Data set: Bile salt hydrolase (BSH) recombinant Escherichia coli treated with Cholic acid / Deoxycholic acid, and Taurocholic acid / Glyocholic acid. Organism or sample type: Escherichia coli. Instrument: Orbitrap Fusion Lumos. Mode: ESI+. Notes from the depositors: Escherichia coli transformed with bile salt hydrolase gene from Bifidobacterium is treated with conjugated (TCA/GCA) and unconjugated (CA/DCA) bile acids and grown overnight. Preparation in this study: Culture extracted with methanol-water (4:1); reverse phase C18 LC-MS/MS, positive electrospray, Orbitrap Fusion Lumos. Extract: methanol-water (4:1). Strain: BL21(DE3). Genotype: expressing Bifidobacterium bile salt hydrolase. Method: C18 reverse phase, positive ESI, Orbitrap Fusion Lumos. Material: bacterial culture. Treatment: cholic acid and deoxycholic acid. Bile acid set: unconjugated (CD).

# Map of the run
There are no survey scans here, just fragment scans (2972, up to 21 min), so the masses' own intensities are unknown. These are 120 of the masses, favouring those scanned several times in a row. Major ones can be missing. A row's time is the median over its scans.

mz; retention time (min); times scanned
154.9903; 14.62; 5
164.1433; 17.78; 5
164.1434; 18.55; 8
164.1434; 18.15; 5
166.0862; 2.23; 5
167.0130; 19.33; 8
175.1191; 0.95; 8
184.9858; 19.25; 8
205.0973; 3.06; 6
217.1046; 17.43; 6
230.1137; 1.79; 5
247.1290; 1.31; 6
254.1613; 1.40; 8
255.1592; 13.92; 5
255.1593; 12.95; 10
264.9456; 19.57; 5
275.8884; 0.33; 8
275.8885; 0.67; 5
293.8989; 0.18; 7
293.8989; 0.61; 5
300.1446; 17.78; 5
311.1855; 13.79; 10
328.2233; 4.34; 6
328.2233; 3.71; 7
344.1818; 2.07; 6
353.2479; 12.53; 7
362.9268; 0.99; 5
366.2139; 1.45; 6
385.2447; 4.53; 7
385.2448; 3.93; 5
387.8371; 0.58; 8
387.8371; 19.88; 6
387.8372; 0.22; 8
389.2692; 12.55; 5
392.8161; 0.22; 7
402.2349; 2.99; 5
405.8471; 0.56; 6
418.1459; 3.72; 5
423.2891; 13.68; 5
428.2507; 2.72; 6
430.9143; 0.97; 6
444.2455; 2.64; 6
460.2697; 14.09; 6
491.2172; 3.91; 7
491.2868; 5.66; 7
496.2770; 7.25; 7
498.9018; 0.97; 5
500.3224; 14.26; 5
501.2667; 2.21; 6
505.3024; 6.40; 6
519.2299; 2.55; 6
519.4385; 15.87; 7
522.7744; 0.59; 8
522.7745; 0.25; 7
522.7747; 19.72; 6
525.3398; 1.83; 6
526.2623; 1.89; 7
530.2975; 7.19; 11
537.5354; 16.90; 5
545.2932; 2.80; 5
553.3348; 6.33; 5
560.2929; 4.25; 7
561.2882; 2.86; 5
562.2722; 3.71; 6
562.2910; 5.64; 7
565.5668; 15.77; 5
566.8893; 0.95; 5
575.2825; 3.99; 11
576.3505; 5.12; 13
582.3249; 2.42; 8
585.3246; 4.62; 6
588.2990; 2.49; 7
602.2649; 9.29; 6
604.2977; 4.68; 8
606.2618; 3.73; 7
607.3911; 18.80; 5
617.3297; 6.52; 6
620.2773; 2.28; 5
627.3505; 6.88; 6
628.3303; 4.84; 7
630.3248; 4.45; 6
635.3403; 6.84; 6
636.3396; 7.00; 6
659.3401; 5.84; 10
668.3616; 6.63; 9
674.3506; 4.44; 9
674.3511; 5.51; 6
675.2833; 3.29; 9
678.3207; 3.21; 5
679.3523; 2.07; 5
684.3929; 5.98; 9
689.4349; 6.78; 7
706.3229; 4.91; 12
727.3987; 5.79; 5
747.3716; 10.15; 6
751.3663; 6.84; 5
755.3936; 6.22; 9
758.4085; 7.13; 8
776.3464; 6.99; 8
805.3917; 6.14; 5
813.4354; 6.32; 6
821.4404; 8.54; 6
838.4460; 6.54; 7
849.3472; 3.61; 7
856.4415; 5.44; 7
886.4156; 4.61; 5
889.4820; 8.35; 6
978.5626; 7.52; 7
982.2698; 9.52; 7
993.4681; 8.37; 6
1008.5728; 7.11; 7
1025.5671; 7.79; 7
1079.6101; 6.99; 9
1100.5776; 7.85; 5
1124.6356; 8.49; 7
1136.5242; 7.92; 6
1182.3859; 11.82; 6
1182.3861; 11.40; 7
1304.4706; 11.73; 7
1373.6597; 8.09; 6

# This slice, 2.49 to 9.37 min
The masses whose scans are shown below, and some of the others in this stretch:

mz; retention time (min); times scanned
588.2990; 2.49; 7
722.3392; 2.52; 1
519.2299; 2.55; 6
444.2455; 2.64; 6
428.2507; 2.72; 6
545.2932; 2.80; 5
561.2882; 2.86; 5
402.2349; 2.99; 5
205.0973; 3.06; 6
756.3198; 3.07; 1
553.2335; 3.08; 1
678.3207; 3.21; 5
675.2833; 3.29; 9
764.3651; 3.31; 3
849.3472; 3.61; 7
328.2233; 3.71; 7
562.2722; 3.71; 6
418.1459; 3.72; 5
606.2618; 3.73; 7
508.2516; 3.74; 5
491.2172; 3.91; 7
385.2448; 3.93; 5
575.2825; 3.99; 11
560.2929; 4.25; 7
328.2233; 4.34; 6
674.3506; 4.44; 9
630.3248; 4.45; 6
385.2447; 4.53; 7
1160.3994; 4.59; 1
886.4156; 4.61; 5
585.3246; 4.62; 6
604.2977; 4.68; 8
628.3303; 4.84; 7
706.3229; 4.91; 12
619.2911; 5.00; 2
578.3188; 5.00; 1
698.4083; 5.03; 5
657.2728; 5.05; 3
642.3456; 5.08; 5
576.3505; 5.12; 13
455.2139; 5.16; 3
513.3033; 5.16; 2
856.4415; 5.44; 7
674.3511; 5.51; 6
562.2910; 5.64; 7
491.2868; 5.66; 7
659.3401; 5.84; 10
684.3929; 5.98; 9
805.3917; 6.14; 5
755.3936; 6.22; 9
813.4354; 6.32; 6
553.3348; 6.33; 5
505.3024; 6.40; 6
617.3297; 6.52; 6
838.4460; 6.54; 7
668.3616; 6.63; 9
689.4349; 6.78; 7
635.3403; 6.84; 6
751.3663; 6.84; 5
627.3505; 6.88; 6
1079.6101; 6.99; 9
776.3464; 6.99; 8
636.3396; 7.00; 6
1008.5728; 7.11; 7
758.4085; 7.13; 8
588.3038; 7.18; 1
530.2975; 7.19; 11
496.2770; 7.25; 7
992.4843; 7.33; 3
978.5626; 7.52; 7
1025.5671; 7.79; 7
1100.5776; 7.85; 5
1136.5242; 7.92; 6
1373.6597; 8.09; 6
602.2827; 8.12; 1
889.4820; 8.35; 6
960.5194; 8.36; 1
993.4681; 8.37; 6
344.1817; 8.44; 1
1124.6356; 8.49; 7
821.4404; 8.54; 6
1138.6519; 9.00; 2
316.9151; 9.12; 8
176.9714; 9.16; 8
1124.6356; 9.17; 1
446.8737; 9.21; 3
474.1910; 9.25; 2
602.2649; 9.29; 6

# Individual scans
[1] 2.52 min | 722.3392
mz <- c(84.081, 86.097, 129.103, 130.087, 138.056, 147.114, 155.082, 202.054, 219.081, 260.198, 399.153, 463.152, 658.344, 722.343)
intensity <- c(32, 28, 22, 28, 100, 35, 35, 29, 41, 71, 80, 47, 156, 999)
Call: Small ions: 86.097 C5H12N+, 84.081 C5H10N+. Commonly read as 86.097 (leucine or isoleucine immonium), 84.081 (lysine or pipecolate immonium), though other structures fit. Formula: undetermined. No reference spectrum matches.

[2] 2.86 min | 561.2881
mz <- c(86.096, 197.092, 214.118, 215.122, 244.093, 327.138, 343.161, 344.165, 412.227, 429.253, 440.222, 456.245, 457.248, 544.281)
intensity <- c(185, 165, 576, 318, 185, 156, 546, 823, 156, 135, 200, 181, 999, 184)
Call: C23H41N6O10+; most likely C23H40N6O10 as [M+H]+. No structure assigned. Confidence 0.97. Class: Carboxylic acids and derivatives.
Peaks:
86.096: C5H12N+
197.092: C9H13N2O3+
214.118: C9H16N3O3+
244.093: C9H14N3O5+
343.161: C14H23N4O6+
456.245: C20H34N5O7+

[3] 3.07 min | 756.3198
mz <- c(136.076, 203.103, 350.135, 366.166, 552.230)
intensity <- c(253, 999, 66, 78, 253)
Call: Small ions: 136.076 C8H10NO+. Commonly read as 136.076 (tyrosine immonium), though other structures fit. Formula: undetermined. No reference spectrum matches.

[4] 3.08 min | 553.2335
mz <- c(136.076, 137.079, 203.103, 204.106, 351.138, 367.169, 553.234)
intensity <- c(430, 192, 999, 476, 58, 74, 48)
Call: C24H34N5O10+; most likely C24H33N5O10 as [M+H]+. No structure assigned. Confidence 0.91. Class: Polypeptides. What was isolated is the M+1 isotope of that ion.

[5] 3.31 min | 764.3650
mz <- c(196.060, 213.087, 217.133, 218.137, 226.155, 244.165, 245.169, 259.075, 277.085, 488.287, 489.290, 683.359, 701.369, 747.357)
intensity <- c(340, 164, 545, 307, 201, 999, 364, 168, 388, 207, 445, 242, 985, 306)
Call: C35H54N7O10S+; most likely C35H53N7O10S as [M+H]+. No structure assigned. Confidence 0.83.
Peaks:
213.087: C9H13N2O4+
217.133: C13H17N2O+
226.155: C11H20N3O2+
244.165: C11H22N3O3+
Structure candidates for C35H53N7O10S [M+H]+, most likely first:
CS(=O)CCC(NC(=O)C(N)CCC(=O)O)C(=O)N1CCCC1C(=O)NC(Cc1ccccc1)C(=O)N1CCCC1C(=O)NC(CCCCN)C(=O)O (in silico) (20%)
other (80%)

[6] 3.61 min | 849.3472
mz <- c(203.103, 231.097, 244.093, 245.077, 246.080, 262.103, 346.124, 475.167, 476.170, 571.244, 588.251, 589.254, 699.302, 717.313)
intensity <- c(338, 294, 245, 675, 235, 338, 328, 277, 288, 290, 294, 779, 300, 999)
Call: C33H53N8O18+; most likely C33H52N8O18 as [M+H]+. No structure assigned. Confidence 0.76. Class: Carboxylic acids and derivatives. This scan alone may not settle the call.
Peaks:
203.103: C8H15N2O4+
231.097: C9H15N2O5+
244.093: C9H14N3O5+
245.077: C9H13N2O6+
262.103: C9H16N3O6+
346.124: C13H20N3O8+
588.251: C24H38N5O12+
699.302: C21H47N8O18+
717.313: C26H49N6O17+

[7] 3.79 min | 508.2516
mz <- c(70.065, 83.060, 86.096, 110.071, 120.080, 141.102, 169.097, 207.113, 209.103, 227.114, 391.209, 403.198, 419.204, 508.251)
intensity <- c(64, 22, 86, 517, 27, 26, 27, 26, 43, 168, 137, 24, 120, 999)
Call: C22H34N7O7+; most likely C22H33N7O7 as [M+H]+. No structure assigned. Confidence 0.90. Class: Polypeptides. This scan alone may not settle the call.
Peaks:
70.065: C4H8N+
83.060: C4H7N2+
86.096: C5H12N+
110.071: C5H8N3+
120.080: C8H10N+
141.102: C7H13N2O+
169.097: C8H13N2O2+
207.113: C11H15N2O2+
209.103: C9H13N4O2+
227.114: C9H15N4O3+
391.209: C18H27N6O4+
403.198: C20H27N4O5+
419.204: C19H27N6O5+ (C3H7NO2 lost)
508.251: precursor
Structure candidates for C22H33N7O7 [M+H]+, most likely first:
CCC(C)C(NC(=O)CNC(=O)C1CCC(=O)N1)C(=O)NC(Cc1cnc[nH]1)C(=O)NC(C)C(=O)O (in silico) (17%)
other (83%)

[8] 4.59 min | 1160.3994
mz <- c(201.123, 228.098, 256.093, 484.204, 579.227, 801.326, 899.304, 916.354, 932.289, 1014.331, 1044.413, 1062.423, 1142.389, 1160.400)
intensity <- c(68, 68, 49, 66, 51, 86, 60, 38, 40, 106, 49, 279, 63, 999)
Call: Losses from the precursor: H2O to 1142.389, H3PO4 to 1062.423. Formula: undetermined. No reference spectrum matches.

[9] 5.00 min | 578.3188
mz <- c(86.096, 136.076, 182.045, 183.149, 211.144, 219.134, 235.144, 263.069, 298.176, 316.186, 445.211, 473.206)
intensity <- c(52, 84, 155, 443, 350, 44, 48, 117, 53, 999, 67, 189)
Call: C28H44N5O8+; most likely C28H43N5O8 as [M+H]+. No structure assigned. Confidence 1.00.
Peaks:
86.096: C5H12N+
136.076: C8H10NO+
182.045: C8H8NO4+
183.149: C10H19N2O+
211.144: C11H19N2O2+
219.134: C9H19N2O4+
235.144: C13H19N2O2+
263.069: C17H11O3+
298.176: C14H24N3O4+
316.186: C14H26N3O5+
445.211: C27H29N2O4+

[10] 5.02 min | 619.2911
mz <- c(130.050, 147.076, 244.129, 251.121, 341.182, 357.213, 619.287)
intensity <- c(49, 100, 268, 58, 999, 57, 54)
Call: C29H43N6O7S+; most likely C29H42N6O7S as [M+H]+. No structure assigned. Confidence 0.98. Class: Polypeptides.
Peaks:
130.050: C5H8NO3+
147.076: C5H11N2O3+
244.129: C10H18N3O4+
251.121: C13H19N2OS+
341.182: C15H25N4O5+
357.213: C16H29N4O5+
619.287: precursor
Structure candidates for C29H42N6O7S [M+H]+, most likely first:
CSCCC(N)C(=O)NC(Cc1ccccc1)C(=O)N1CCCC1C(=O)N1CCCC1C(=O)NC(CCC(N)=O)C(=O)O (in silico) (22%)
other (78%)

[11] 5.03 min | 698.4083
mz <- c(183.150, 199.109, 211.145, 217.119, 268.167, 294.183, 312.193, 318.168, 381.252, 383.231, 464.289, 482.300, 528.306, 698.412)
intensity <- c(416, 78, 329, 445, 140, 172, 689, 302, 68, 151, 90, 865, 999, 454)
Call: C32H56N7O10+; most likely C32H55N7O10 as [M+H]+. No structure assigned. Confidence 0.97. Class: Polypeptides.
Peaks:
217.119: C10H13N6+
268.167: C15H24O4+•
312.193: C16H22N7+
318.168: C14H20N7O2+
528.306: C29H42N3O6+
698.412: precursor

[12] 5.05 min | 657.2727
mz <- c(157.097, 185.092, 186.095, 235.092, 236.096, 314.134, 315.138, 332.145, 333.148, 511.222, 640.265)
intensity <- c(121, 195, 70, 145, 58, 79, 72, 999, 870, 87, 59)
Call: C27H41N6O13+; most likely C27H40N6O13 as [M+H]+. No structure assigned. Confidence 0.93. Class: Peptidomimetics.
Peaks:
157.097: C7H13N2O2+
185.092: C8H13N2O3+
235.092: C8H15N2O6+
314.134: C13H20N3O6+
315.138: C22H19O2+
332.145: C13H22N3O7+
333.148: C22H21O3+
Structure candidates for C27H40N6O13 [M+H]+, most likely first:
CC(C)C(NC(=O)C(CC(=O)O)NC(=O)C1CCC(=O)N1)C(=O)N1CCCC1C(=O)NC(CO)C(=O)NC(CCC(=O)O)C(=O)O (in silico) (22%)
other (78%)

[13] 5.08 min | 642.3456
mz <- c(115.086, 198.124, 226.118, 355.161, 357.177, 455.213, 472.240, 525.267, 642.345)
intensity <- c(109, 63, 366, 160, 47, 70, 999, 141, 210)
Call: C28H48N7O10+; most likely C28H47N7O10 as [M+H]+. No structure assigned. Confidence 0.99. Class: Polypeptides.
Peaks:
115.086: C5H11N2O+
198.124: C9H16N3O2+
226.118: C10H16N3O3+
355.161: C15H23N4O6+
357.177: C15H25N4O6+
455.213: C20H31N4O8+
472.240: C20H34N5O8+
525.267: C23H37N6O8+
642.345: precursor
Structure candidates for C28H47N7O10 [M+H]+, most likely first:
CCC(C)C(NC(=O)CN)C(=O)N1CCCC1C(=O)NC(CCC(N)=O)C(=O)NC(CCC(=O)O)C(=O)NC(C(=O)O)C(C)C (in silico) (10%)
other (90%)

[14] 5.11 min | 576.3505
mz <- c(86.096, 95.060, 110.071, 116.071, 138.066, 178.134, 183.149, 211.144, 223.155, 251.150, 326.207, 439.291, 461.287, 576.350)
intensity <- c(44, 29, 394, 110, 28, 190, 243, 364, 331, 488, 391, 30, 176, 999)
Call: C28H46N7O6+; most likely C28H45N7O6 as [M+H]+. No structure assigned. Confidence 0.98. Class: Polypeptides.
Peaks:
86.096: C5H12N+
95.060: C5H7N2+
110.071: C5H8N3+
116.071: C5H10NO2+
138.066: C6H8N3O+
178.134: C10H16N3+
183.149: C10H19N2O+
211.144: C11H19N2O2+
223.155: C11H19N4O+
251.150: C12H19N4O2+
326.207: C16H28N3O4+
439.291: C22H39N4O5+
461.287: C23H37N6O4+
576.350: precursor
Structure candidates for C28H45N7O6 [M+H]+, most likely first:
CC(C)CC(NC(=O)C1CCCN1C(=O)C(CC(C)C)NC(=O)C(N)Cc1cnc[nH]1)C(=O)N1CCCC1C(=O)O (13%)
CCC(C)C(NC(=O)C1CCCN1C(=O)C(NC(=O)C(N)Cc1cnc[nH]1)C(C)CC)C(=O)N1CCCC1C(=O)O (in silico) (4%)
CCC(C)C(NC(=O)C(N)Cc1cnc[nH]1)C(=O)N1CCCC1C(=O)NC(CC(C)C)C(=O)N1CCCC1C(=O)O (in silico) (3%)
other (80%)

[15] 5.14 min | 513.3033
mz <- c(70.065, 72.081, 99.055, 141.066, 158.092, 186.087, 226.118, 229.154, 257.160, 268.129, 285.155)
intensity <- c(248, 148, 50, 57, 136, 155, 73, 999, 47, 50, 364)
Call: C23H41N6O7+; most likely C23H40N6O7 as [M+H]+. No structure assigned. Confidence 0.93.
Peaks:
70.065: C4H8N+
72.081: C4H10N+
99.055: C4H7N2O+
141.066: C6H9N2O2+
158.092: C6H12N3O2+
186.087: C7H12N3O3+
226.118: C10H16N3O3+
229.154: C11H21N2O3+
257.160: C11H21N4O3+
268.129: C12H18N3O4+
285.155: C12H21N4O4+
Structure candidates for C23H40N6O7 [M+H]+, most likely first:
CCC(C)C(NC(=O)C1CCCN1C(=O)C(NC(=O)C(C)NC(=O)C(N)CC(N)=O)C(C)C)C(=O)O (in silico) (10%)
CC(C)CC(NC(=O)C1CCCN1C(=O)C(NC(=O)C(C)NC(=O)C(N)CC(N)=O)C(C)C)C(=O)O (in silico) (4%)
other (86%)

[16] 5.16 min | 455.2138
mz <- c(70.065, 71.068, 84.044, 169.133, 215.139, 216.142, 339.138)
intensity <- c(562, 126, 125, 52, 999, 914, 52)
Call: C20H31N4O8+; most likely C20H30N4O8 as [M+H]+. No structure assigned. Confidence 0.96. Class: Polypeptides.
Peaks:
70.065: C4H8N+
84.044: C4H6NO+
169.133: C9H17N2O+
215.139: C10H19N2O3+
Structure candidates, most likely first:
CC(C)C(NC(=O)C1CCCN1C(=O)C(CCC(=O)O)NC(=O)C1CCC(=O)N1)C(=O)O as [M+H]+ (in silico) (14%)
CC(C)C(NC(=O)C1CCCN1C(=O)C(CCC(=O)O)NC(=O)C(N)CCC(=O)O)C(=O)O as [M+H-H2O]+ (in silico) (6%)
other (80%)

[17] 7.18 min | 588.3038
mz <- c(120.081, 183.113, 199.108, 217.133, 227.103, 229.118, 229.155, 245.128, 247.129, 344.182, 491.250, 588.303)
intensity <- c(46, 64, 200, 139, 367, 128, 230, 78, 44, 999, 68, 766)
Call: C29H42N5O8+; most likely C29H41N5O8 as [M+H]+. No structure assigned. Confidence 0.78.
Peaks:
120.081: C8H10N+
183.113: C9H15N2O2+
199.108: C9H15N2O3+
217.133: C13H17N2O+
227.103: C10H15N2O4+
229.118: C10H17N2O4+
229.155: C11H21N2O3+
245.128: C14H17N2O2+
247.129: C10H19N2O5+
344.182: C15H26N3O6+
491.250: C24H35N4O7+ (C5H7NO lost)
588.303: precursor
Structure candidates for C29H41N5O8 [M+H]+, most likely first:
CC(C)C(NC(=O)C(CCC(=O)O)NC(=O)C1CCCN1C(=O)C(Cc1ccccc1)NC(=O)C1CCCN1)C(=O)O (in silico) (22%)
other (78%)

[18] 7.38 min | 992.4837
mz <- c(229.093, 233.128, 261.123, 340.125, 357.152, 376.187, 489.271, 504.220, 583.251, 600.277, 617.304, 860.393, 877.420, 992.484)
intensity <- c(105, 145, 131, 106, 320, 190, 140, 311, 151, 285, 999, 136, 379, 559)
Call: C47H66N11O13+; most likely C47H65N11O13 as [M+H]+. No structure assigned. Confidence 0.86.
Peaks:
229.093: C8H13N4O4+
233.128: C13H17N2O2+
261.123: C14H17N2O3+
340.125: C13H18N5O6+
504.220: C22H30N7O7+
860.393: C42H54N9O11+
992.484: precursor

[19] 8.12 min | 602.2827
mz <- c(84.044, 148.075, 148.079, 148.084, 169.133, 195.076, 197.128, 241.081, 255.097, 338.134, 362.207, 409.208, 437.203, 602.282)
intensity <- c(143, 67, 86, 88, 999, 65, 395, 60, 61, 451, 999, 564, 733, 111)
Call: C29H40N5O9+; most likely C29H39N5O9 as [M+H]+. No structure assigned. Confidence 0.89. Class: Polypeptides.
Peaks:
84.044: C4H6NO+
169.133: C9H17N2O+
195.076: C9H11N2O3+
197.128: C10H17N2O2+
241.081: C10H13N2O5+
255.097: C11H15N2O5+
338.134: C15H20N3O6+
362.207: C19H28N3O4+
409.208: C19H29N4O6+
437.203: C20H29N4O7+
602.282: precursor
Structure candidates for C29H39N5O9 [M+H]+, most likely first:
CC(C)C(NC(=O)C1CCCN1C(=O)C(CCC(=O)O)NC(=O)C1CCC(=O)N1)C(=O)NC(Cc1ccccc1)C(=O)O (in silico) (19%)
other (81%)

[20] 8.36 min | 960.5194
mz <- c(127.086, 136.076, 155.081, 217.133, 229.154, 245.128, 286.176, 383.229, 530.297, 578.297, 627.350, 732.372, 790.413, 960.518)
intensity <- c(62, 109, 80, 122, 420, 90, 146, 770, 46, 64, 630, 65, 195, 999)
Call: Small ions: 155.081 C7H11N2O2+, 136.076 C8H10NO+, 127.086 C6H11N2O+. Formula: undetermined. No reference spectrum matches.

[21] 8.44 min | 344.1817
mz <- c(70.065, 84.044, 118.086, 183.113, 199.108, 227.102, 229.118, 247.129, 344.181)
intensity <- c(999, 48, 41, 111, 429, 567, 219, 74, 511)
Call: [M+H]+ of C15H25N3O6; a weak lead is Pro-Glu-Val, CC(C)C(NC(=O)C(CCC(=O)O)NC(=O)C1CCCN1)C(=O)O or something close to it. Confidence 0.53. Class: Carboxylic acids and derivatives.
Peaks:
70.065: C4H8N+
84.044: C4H6NO+
118.086: C5H12NO2+
183.113: C9H15N2O2+
199.108: C9H15N2O3+
227.102: C10H15N2O4+
229.118: C10H17N2O4+
247.129: C10H19N2O5+ (C5H7NO lost)
344.181: precursor
Structure candidates for C15H25N3O6 [M+H]+, most likely first:
Pro-Glu-Val, CC(C)C(NC(=O)C(CCC(=O)O)NC(=O)C1CCCN1)C(=O)O (45%)
other (55%)

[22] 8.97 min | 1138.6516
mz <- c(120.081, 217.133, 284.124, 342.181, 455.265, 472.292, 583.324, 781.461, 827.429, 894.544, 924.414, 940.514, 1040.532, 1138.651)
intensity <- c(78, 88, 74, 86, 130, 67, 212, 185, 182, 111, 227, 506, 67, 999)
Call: Small ions: 120.081 C8H10N+. Commonly read as 120.081 (phenylalanine immonium), though other structures fit. Formula: undetermined. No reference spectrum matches.

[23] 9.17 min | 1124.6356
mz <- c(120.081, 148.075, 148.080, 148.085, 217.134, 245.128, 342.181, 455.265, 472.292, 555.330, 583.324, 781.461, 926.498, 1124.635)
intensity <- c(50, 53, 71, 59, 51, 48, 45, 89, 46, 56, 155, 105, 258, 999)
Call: Small ions: 120.081 C8H10N+. Commonly read as 120.081 (phenylalanine immonium), though other structures fit. Formula: undetermined. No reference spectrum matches.

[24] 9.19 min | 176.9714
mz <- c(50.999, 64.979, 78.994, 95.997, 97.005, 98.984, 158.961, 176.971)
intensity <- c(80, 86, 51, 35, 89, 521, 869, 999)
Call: Tentatively Medronic acid, O=P(O)(O)CP(=O)(O)O (CH6O6P2, [M+H]+). Confidence 0.65. Class: Organic phosphonic acids and derivatives.
Peaks:
97.005: CH6O3P+ (HPO3 lost)
158.961: CH5O5P2+ (H2O lost)
176.971: precursor
Structure candidates for CH6O6P2 [M+H]+, most likely first:
Medronic acid, O=P(O)(O)CP(=O)(O)O (65%)
other (35%)

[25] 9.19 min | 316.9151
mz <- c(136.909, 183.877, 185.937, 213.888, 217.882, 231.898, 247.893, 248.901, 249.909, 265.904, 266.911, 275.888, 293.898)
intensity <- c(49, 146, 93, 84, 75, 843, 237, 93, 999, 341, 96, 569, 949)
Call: Reads as inorganic or metal-containing ion. Confidence 0.80.

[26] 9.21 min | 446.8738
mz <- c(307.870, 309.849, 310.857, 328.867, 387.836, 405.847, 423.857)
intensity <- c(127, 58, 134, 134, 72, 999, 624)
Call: Reads as inorganic or metal-containing ion. Confidence 0.80.

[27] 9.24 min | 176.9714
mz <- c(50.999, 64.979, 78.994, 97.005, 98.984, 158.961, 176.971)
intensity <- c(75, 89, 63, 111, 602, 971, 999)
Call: Tentatively Medronic acid, O=P(O)(O)CP(=O)(O)O (CH6O6P2, [M+H]+). Confidence 0.65. Class: Organic phosphonic acids and derivatives.
Peaks:
97.005: CH6O3P+ (HPO3 lost)
158.961: CH5O5P2+ (H2O lost)
176.971: precursor
Structure candidates for CH6O6P2 [M+H]+, most likely first:
Medronic acid, O=P(O)(O)CP(=O)(O)O (65%)
other (35%)

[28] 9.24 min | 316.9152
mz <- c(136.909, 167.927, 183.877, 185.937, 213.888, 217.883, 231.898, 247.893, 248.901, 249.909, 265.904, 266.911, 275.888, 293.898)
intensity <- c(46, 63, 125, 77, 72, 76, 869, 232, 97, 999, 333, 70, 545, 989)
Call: Reads as inorganic or metal-containing ion. Confidence 0.80.

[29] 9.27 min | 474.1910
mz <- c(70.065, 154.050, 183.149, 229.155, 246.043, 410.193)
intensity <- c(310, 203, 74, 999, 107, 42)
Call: C20H32N3O8S+; most likely C20H31N3O8S as [M+H]+. No structure assigned. Confidence 0.85.
Peaks:
70.065: C4H8N+
154.050: C7H8NO3+
183.149: C10H19N2O+
229.155: C11H21N2O3+
246.043: C9H12NO5S+

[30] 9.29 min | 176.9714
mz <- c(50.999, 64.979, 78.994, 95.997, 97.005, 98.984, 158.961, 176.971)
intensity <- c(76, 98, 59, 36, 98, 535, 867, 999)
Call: Tentatively Medronic acid, O=P(O)(O)CP(=O)(O)O (CH6O6P2, [M+H]+). Confidence 0.65. Class: Organic phosphonic acids and derivatives.
Peaks:
97.005: CH6O3P+ (HPO3 lost)
158.961: CH5O5P2+ (H2O lost)
176.971: precursor
Structure candidates for CH6O6P2 [M+H]+, most likely first:
Medronic acid, O=P(O)(O)CP(=O)(O)O (65%)
other (35%)

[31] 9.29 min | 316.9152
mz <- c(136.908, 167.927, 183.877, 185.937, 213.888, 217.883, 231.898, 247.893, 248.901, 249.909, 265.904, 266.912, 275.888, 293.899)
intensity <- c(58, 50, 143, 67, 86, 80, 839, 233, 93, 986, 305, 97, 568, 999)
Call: Reads as inorganic or metal-containing ion. Confidence 0.80.

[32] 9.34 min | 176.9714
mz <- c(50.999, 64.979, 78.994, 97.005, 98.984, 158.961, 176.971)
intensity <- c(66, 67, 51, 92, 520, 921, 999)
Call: Tentatively Medronic acid, O=P(O)(O)CP(=O)(O)O (CH6O6P2, [M+H]+). Confidence 0.65. Class: Organic phosphonic acids and derivatives.
Peaks:
97.005: CH6O3P+ (HPO3 lost)
158.961: CH5O5P2+ (H2O lost)
176.971: precursor
Structure candidates for CH6O6P2 [M+H]+, most likely first:
Medronic acid, O=P(O)(O)CP(=O)(O)O (65%)
other (35%)

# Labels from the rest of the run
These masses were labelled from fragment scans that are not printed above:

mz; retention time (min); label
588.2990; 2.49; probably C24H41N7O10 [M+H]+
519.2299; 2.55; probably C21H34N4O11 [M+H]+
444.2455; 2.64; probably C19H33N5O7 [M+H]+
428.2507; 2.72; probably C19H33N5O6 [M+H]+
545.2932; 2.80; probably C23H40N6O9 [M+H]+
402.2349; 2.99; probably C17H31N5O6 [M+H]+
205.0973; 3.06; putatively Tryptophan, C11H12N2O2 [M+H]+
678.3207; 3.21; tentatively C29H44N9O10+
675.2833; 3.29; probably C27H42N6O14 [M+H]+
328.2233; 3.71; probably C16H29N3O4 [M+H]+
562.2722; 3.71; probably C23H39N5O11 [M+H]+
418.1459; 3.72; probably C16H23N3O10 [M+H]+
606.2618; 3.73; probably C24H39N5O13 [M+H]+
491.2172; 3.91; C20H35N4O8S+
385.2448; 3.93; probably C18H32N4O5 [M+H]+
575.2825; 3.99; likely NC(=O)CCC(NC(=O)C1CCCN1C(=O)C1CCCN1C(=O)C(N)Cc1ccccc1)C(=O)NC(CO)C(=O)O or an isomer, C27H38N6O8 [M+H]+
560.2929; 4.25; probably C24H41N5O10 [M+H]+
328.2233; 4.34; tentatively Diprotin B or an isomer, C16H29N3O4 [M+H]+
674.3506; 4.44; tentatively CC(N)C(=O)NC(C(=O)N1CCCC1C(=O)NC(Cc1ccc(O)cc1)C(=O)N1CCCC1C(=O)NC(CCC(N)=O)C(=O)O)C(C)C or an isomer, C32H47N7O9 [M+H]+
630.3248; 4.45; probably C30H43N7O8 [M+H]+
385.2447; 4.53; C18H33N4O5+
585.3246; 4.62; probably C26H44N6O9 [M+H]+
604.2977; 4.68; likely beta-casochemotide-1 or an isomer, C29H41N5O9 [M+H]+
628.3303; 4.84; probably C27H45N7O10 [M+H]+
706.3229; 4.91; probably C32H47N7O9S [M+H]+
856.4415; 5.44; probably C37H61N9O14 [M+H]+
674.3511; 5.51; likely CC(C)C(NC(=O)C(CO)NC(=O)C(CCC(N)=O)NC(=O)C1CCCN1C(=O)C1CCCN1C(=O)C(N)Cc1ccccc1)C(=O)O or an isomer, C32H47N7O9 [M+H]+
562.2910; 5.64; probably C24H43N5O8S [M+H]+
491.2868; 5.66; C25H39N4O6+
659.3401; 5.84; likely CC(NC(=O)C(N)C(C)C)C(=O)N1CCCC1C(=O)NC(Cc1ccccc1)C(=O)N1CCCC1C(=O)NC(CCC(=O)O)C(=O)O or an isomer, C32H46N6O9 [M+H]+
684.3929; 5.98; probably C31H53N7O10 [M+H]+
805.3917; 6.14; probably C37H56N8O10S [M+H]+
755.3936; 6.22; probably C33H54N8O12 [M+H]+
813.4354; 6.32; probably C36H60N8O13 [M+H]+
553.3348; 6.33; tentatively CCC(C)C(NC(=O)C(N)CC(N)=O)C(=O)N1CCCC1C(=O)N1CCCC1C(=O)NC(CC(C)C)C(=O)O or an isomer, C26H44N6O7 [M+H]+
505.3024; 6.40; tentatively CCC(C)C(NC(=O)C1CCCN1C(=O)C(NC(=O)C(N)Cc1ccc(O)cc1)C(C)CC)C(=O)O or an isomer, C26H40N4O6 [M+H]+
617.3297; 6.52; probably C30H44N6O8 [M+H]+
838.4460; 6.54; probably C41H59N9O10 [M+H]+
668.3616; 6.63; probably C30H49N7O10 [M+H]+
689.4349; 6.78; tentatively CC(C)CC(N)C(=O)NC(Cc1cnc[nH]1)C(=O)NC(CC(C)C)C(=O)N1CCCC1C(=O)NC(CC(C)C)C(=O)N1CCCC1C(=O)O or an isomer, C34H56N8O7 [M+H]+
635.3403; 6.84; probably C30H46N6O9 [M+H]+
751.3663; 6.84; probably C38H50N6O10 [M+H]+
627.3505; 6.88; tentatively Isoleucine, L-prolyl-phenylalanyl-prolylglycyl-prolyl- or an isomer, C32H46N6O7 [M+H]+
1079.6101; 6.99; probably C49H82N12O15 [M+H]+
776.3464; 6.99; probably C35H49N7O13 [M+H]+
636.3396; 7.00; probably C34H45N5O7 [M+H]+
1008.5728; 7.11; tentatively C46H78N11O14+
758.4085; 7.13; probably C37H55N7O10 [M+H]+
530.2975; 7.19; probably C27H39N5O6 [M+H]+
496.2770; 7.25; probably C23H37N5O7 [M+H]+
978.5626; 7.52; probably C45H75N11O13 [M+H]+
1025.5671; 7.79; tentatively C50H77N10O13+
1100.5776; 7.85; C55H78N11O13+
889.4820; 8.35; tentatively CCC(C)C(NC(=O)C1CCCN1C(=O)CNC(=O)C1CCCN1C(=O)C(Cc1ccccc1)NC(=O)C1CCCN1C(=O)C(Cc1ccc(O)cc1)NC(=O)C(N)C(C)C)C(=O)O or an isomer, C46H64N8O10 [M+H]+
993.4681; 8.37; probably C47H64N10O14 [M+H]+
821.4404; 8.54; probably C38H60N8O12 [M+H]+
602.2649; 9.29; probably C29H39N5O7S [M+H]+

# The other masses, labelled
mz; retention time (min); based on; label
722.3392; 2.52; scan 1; unlabelled
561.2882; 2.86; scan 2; probably C23H40N6O10 [M+H]+
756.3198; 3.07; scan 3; unlabelled
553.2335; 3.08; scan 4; perhaps an isotope peak of C24H34N5O10+
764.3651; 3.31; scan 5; probably C35H53N7O10S [M+H]+
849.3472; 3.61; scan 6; probably C33H52N8O18 [M+H]+
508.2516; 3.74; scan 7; probably C22H33N7O7 [M+H]+
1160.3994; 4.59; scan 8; unlabelled
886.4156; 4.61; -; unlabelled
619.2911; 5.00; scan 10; probably C29H42N6O7S [M+H]+
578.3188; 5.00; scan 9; probably C28H43N5O8 [M+H]+
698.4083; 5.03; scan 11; probably C32H55N7O10 [M+H]+
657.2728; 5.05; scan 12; probably C27H40N6O13 [M+H]+
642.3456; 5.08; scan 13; probably C28H47N7O10 [M+H]+
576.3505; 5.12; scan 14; probably C28H45N7O6 [M+H]+
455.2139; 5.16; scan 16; probably C20H30N4O8 [M+H]+
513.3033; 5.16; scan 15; probably C23H40N6O7 [M+H]+
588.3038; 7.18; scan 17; probably C29H41N5O8 [M+H]+
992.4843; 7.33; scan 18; probably C47H65N11O13 [M+H]+
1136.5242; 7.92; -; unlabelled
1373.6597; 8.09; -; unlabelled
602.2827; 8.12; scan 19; probably C29H39N5O9 [M+H]+
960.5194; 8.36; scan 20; unlabelled
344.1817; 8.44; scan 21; tentatively Pro-Glu-Val or an isomer, C15H25N3O6 [M+H]+
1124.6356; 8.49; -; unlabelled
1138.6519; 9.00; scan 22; unlabelled
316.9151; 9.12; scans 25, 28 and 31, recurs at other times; probably an inorganic or metal-containing ion (perhaps background, or a peak's tail)
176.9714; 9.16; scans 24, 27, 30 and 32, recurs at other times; tentatively Medronic acid, CH6O6P2 [M+H]+ (perhaps background, or a peak's tail)
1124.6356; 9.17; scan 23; unlabelled
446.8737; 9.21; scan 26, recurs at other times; probably an inorganic or metal-containing ion (perhaps background, or a peak's tail)
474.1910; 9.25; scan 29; probably C20H31N3O8S [M+H]+